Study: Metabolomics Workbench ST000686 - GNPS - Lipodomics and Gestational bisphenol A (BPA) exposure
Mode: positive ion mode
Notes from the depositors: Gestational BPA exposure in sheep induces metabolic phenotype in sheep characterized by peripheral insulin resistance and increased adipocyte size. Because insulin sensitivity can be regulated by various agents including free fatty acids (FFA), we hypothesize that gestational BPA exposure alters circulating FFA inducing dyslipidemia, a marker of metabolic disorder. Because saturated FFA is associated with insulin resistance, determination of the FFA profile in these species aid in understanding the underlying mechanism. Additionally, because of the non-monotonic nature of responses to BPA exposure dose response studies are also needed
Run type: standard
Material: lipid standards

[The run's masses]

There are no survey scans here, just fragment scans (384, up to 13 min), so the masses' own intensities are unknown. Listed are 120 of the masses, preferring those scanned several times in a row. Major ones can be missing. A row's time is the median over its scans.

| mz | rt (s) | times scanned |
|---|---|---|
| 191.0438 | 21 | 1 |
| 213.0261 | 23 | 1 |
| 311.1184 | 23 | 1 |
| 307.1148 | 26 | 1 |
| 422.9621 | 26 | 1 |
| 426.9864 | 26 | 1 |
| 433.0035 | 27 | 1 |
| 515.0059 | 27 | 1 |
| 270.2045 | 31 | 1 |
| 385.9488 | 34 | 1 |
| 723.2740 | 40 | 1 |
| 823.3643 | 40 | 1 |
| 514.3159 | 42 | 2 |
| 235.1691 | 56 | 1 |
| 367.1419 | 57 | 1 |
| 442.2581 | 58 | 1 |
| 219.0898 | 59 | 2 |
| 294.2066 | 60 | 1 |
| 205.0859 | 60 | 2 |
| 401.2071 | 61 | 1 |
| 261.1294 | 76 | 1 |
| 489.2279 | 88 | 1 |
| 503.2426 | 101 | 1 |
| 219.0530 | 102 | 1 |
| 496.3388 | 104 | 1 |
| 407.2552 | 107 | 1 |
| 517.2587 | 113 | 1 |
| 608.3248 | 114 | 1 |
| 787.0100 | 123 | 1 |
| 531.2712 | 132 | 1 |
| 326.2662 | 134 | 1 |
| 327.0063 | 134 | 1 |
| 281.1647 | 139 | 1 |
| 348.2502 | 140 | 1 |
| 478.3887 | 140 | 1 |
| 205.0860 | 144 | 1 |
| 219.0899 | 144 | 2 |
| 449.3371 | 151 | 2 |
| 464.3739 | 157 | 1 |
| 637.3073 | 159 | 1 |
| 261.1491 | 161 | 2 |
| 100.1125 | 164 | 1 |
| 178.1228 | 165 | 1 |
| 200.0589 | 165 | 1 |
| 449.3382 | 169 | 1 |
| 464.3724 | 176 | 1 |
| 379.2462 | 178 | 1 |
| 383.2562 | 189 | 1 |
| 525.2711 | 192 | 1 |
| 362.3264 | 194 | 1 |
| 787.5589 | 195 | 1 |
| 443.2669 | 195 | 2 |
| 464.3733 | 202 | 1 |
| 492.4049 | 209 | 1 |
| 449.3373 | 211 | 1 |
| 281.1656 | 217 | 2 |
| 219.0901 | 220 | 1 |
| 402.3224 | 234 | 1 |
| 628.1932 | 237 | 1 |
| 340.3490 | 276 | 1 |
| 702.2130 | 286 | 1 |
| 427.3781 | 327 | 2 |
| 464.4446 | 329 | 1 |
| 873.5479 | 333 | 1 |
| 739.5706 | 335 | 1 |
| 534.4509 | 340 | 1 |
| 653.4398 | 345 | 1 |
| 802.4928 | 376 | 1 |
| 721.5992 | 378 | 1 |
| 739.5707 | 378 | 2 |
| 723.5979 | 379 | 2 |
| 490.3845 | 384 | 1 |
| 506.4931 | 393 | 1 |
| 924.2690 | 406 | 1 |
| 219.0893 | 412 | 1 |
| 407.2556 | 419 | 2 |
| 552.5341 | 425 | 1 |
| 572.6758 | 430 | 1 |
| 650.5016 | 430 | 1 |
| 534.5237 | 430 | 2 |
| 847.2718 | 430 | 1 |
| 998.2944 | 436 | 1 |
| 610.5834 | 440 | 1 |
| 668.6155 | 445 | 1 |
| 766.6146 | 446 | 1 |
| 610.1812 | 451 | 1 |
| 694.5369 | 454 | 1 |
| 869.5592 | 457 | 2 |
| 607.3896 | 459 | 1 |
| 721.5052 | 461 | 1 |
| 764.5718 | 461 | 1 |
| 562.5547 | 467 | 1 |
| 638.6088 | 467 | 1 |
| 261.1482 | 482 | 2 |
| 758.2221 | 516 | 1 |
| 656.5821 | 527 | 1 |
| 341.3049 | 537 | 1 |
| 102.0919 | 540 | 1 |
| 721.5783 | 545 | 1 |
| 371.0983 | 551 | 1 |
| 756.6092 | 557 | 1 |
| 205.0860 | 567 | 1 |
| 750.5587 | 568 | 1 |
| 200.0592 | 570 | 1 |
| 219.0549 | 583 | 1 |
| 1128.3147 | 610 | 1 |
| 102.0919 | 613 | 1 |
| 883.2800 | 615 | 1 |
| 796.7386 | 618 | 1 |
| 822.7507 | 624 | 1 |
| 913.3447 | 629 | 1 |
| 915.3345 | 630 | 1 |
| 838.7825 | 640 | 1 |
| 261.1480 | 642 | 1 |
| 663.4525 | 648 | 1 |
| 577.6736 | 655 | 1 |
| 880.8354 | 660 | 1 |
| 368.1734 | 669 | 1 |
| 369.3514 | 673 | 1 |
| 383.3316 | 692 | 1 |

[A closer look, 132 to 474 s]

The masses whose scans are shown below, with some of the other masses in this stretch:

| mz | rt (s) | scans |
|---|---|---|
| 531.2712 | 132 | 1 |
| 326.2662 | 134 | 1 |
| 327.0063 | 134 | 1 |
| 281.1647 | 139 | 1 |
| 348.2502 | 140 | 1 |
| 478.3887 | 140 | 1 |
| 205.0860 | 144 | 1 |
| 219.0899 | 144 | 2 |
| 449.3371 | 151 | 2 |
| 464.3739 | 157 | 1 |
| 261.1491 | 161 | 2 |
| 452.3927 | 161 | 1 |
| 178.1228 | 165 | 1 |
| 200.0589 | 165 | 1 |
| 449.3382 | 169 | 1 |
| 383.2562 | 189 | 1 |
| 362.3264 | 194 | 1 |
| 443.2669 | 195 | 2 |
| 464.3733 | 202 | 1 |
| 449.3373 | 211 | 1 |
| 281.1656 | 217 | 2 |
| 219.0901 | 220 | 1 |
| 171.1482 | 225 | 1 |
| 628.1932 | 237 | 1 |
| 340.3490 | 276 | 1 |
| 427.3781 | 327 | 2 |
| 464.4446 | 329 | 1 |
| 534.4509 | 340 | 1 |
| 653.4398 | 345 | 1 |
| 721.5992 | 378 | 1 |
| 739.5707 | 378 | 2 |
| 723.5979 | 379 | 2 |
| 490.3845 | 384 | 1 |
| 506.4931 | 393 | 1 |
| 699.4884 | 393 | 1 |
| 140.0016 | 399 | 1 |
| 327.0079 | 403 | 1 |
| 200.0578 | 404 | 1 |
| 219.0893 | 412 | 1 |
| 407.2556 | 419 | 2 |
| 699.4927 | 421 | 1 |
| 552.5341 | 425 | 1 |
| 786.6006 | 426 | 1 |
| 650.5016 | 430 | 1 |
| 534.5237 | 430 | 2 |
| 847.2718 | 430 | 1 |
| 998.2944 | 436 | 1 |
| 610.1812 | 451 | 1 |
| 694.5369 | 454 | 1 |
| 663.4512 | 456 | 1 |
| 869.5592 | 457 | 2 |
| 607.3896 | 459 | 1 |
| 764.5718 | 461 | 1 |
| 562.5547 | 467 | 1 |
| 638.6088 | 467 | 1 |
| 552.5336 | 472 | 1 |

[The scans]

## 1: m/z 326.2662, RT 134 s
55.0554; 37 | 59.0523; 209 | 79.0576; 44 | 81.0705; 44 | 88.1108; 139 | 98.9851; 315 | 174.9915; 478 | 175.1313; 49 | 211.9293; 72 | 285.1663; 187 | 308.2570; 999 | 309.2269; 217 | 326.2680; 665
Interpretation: Tentative composition C19H36NO3+.

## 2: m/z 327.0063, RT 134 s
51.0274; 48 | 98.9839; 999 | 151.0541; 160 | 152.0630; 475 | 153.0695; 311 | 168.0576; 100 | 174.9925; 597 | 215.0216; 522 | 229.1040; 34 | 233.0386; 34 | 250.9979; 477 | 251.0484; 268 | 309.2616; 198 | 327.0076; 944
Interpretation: Ion C9H19Cl3O4P+, likely [M+H]+ of C9H18Cl3O4P; structure open.

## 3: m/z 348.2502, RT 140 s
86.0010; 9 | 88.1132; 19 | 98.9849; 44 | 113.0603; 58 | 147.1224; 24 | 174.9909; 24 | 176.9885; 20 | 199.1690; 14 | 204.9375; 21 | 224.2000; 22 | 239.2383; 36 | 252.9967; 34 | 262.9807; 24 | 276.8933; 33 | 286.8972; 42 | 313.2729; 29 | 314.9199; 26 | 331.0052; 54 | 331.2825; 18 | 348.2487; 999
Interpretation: Low-mass fragments fit 147.1224 C5H15N4O+, 113.0603 C6H9O2+. Formula: undetermined. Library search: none.

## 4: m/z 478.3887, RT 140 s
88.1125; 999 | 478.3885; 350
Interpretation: Tentative composition C29H52NO4+. Class: Steroids and steroid derivatives.
Assigned peaks: 88.1125 = C5H14N+ | 478.3885 = C29H52NO4+ (precursor)

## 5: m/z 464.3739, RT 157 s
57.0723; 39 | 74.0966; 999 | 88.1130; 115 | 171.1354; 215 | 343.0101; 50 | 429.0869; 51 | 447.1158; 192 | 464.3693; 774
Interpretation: Tentative composition C28H50NO4+. Class: Steroids and steroid derivatives.
Assigned peaks: 74.0966 = C4H12N+ | 88.1130 = C5H14N+ | 464.3693 = C28H50NO4+ (precursor)

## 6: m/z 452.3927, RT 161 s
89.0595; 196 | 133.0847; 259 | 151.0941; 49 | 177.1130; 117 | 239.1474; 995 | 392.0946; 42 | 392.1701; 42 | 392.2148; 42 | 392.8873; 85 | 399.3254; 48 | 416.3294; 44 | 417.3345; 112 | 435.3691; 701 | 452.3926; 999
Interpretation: Tentatively CCCCCCCCCCCCCCOCCOCCOCCOCCOCCO or a related isomer (C24H50O6, [M+NH4]+). Class: Organooxygen compounds.
Assigned peaks: 239.1474 = C10H23O6+ | 435.3691 = C24H51O6+ (loss of NH3) | 452.3926 = C24H54NO6+ (precursor)
Ranked candidates for C24H50O6 [M+NH4]+: CCCCCCCCCCCCCCOCCOCCOCCOCCOCCO, p=0.43 | CCCCCCCCCCCCC(C)OCCOCCOCCOCCOCCO (in silico), p=0.05 | something else, p=0.52

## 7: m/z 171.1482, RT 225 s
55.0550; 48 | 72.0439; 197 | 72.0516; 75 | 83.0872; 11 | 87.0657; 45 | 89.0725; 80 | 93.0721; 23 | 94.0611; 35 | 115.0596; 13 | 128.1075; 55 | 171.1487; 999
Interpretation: Low-mass fragments fit 128.1075 C7H14NO+, 72.0439 C3H6NO+, 55.0550 C4H7+. Formula: undetermined. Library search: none.

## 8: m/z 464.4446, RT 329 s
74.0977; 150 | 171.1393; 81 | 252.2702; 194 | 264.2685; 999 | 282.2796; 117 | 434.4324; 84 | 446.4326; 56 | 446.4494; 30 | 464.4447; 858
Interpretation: Lipid: Cer 18:1;O2/12:0 (C30H59NO3, [M+H-H2O]+).
Assigned peaks: 264.2685 = C18H34N+ | 282.2796 = C18H36NO+ (loss of C12H22O) | 434.4324 = C29H56NO+ (loss of CH2O) | 446.4326 = C30H56NO+ (loss of H2O) | 464.4447 = C30H58NO2+ (precursor)

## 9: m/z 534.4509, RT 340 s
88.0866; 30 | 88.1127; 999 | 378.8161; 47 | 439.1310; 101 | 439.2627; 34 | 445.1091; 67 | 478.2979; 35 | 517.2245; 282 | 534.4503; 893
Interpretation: Low-mass fragments fit 88.1127 C5H14N+. Tentative formulas, best first: C33H60NO4+ 0.22. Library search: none.

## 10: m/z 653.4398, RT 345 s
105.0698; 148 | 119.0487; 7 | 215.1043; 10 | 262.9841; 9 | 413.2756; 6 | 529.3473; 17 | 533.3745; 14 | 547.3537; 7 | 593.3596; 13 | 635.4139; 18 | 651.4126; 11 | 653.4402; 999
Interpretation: Tentative composition C40H61O7+. Another ion of the same compound would help confirm this.
Assigned peaks: 105.0698 = C8H9+ | 119.0487 = C8H7O+ | 215.1043 = C14H15O2+ | 529.3473 = C32H49O6+ (loss of C8H12O) | 533.3745 = C39H49O+ | 653.4402 = C40H61O7+ (precursor)

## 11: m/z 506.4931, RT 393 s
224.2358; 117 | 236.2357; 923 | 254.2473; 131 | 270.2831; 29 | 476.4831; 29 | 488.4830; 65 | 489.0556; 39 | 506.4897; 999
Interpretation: Tentatively the lipid Cer 33:1;O2 (C33H65NO3, [M+H-H2O]+).
Assigned peaks: 224.2358 = C15H30N+ | 236.2357 = C16H30N+ | 254.2473 = C16H32NO+ | 488.4830 = C33H62NO+ (loss of H2O) | 506.4897 = C33H64NO2+ (precursor)

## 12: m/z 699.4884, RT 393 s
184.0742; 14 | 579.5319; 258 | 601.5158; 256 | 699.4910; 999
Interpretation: Ion C37H73NaO8P+, likely [M+Na]+ of C37H73O8P; structure open. Class: Glycerophospholipids.
Assigned peaks: 579.5319 = C35H72NaO4+ (loss of C2HO4P) | 601.5158 = C37H70NaO4+ (loss of H3PO4) | 699.4910 = C37H73NaO8P+ (precursor)

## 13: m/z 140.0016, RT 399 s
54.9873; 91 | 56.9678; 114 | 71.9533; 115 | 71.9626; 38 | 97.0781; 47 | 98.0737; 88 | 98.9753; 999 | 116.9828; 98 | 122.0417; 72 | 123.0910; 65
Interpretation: Likely inorganic or metal-containing ion.

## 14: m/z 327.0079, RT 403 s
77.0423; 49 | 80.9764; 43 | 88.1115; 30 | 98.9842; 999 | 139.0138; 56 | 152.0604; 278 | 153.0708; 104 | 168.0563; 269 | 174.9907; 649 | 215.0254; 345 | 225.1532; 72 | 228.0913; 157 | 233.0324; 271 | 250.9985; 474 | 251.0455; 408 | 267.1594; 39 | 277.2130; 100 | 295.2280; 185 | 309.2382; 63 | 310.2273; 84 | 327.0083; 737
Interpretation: Ion C9H19Cl3O4P+, likely [M+H]+ of C9H18Cl3O4P; structure open.

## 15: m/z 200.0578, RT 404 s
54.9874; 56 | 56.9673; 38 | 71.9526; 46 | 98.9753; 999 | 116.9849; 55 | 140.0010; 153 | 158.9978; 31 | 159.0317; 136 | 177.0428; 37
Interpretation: Reads as calcium adduct ion (CaC7H14NO3+).

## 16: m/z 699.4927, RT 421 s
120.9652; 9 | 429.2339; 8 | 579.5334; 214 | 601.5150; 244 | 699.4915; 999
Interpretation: Ion C37H73NaO8P+, likely [M+Na]+ of C37H73O8P; structure open. Class: Glycerophospholipids.
Assigned peaks: 579.5334 = C35H72NaO4+ (loss of C2HO4P) | 601.5150 = C37H70NaO4+ (loss of H3PO4) | 699.4915 = C37H73NaO8P+ (precursor)

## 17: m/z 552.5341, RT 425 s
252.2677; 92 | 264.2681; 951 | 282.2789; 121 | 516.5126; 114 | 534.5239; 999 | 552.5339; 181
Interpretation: The fragments point to ceramide: Cer 18:1;O2/17:0, C35H69NO3, [M+H]+. Double-bond positions are not determined.
Assigned peaks: 252.2677 = C17H34N+ | 264.2681 = C18H34N+ | 282.2789 = C18H36NO+ | 516.5126 = C35H66NO+ (loss of 2 H2O) | 534.5239 = C35H68NO2+ (loss of H2O) | 552.5339 = C35H70NO3+ (precursor)

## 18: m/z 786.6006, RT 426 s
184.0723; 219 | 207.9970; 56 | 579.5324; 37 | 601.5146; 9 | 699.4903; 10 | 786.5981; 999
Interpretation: Lipid: PC 36:2 (C44H84NO8P, [M+H]+). Sum composition; the individual chains are not resolved.
Assigned peaks: 184.0723 = C5H15NO4P+ | 579.5324 = C37H71O4+ | 699.4903 = C39H72O8P+ (loss of C5H13N) | 786.5981 = C44H85NO8P+ (precursor)

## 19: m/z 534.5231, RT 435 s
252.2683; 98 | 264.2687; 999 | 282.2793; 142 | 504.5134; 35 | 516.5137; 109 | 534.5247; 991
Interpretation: The fragments point to ceramide: Cer 18:1;O2/17:0, C35H69NO3, [M+H-H2O]+.
Assigned peaks: 252.2683 = C17H34N+ | 264.2687 = C18H34N+ | 282.2793 = C18H36NO+ | 516.5137 = C35H66NO+ (loss of H2O) | 534.5247 = C35H68NO2+ (precursor)

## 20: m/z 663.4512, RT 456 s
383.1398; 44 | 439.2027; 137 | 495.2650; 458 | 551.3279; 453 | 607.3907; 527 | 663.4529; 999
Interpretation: [M+H]+ of Tris(2,4-di-tert-butylphenyl)phosphate (C42H63O4P); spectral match. CC(C)(C)c1ccc(OP(=O)(Oc2ccc(C(C)(C)C)cc2C(C)(C)C)Oc2ccc(C(C)(C)C)cc2C(C)(C)C)c(C(C)(C)C)c1. Belongs to Organic acids and derivatives > Organic phosphoric acids and derivatives.
Assigned peaks: 383.1398 = C22H24O4P+ | 439.2027 = C26H32O4P+ | 495.2650 = C30H40O4P+ (loss of C12H24) | 551.3279 = C34H48O4P+ (loss of C8H16) | 607.3907 = C38H56O4P+ (loss of C4H8) | 663.4529 = C42H64O4P+ (precursor)

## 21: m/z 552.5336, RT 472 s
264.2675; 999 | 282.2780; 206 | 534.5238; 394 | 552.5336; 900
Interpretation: Fragments are those of a ceramide. Mass fits Cer 18:1;O2/17:0, C35H69NO3, as [M+H]+.
Assigned peaks: 264.2675 = C18H34N+ | 282.2780 = C18H36NO+ | 534.5238 = C35H68NO2+ (loss of H2O) | 552.5336 = C35H70NO3+ (precursor)

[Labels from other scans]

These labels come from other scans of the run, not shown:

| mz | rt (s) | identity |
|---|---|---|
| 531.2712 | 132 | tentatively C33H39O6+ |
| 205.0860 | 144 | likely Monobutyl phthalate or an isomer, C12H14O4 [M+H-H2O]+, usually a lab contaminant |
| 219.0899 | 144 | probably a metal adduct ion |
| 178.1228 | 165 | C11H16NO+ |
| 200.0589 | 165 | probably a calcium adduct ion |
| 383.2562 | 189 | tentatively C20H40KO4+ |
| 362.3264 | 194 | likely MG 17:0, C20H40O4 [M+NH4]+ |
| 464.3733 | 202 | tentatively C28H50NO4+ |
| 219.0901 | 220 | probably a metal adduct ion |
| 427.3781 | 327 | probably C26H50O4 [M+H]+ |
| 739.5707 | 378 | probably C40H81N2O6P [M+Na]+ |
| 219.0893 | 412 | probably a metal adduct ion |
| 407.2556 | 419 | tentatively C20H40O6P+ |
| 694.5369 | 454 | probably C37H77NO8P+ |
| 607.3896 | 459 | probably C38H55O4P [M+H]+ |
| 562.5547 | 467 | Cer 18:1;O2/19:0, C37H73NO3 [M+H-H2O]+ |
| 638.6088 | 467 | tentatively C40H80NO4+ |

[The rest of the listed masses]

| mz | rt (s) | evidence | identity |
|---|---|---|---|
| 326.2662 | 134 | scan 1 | tentatively C19H36NO3+ |
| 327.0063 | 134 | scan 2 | probably C9H18Cl3O4P [M+H]+ |
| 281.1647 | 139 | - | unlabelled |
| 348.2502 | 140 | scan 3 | unlabelled |
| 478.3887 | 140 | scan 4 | tentatively C29H52NO4+ |
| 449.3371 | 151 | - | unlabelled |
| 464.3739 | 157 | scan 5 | tentatively C28H50NO4+ |
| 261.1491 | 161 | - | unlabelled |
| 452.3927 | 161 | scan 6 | tentatively CCCCCCCCCCCCCCOCCOCCOCCOCCOCCO or an isomer, C24H50O6 [M+NH4]+, usually a lab contaminant |
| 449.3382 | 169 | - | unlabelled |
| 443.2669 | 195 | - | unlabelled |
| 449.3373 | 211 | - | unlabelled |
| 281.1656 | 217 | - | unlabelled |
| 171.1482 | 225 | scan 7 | unlabelled |
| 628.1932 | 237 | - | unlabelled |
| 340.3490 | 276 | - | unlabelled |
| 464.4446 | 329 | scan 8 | Cer 18:1;O2/12:0, C30H59NO3 [M+H-H2O]+ |
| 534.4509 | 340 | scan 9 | unlabelled |
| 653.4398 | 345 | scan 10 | tentatively C40H61O7+ |
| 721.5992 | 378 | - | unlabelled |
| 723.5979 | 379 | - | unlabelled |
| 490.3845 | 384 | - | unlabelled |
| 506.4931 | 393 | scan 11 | tentatively Cer 33:1;O2, C33H65NO3 [M+H-H2O]+ |
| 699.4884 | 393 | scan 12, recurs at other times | probably C37H73O8P [M+Na]+ (perhaps background, or a peak's tail) |
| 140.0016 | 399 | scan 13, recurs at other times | probably an inorganic or metal-containing ion (perhaps background, or a peak's tail) |
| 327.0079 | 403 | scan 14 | probably C9H18Cl3O4P [M+H]+ |
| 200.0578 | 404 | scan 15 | probably a calcium adduct ion |
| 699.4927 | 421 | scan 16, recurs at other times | probably C37H73O8P [M+Na]+ (perhaps background, or a peak's tail) |
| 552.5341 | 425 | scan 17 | Cer 18:1;O2/17:0, C35H69NO3 [M+H]+ |
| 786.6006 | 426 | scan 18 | PC 36:2, C44H84NO8P [M+H]+ |
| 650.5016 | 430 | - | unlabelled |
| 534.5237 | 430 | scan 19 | Cer 18:1;O2/17:0, C35H69NO3 [M+H-H2O]+ |
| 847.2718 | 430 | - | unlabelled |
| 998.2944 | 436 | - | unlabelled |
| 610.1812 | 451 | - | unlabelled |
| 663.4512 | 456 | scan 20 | putatively Tris(2,4-di-tert-butylphenyl)phosphate, C42H63O4P [M+H]+, usually a lab contaminant |
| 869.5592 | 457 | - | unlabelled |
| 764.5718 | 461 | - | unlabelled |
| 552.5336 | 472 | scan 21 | Cer 18:1;O2/17:0, C35H69NO3 [M+H]+ |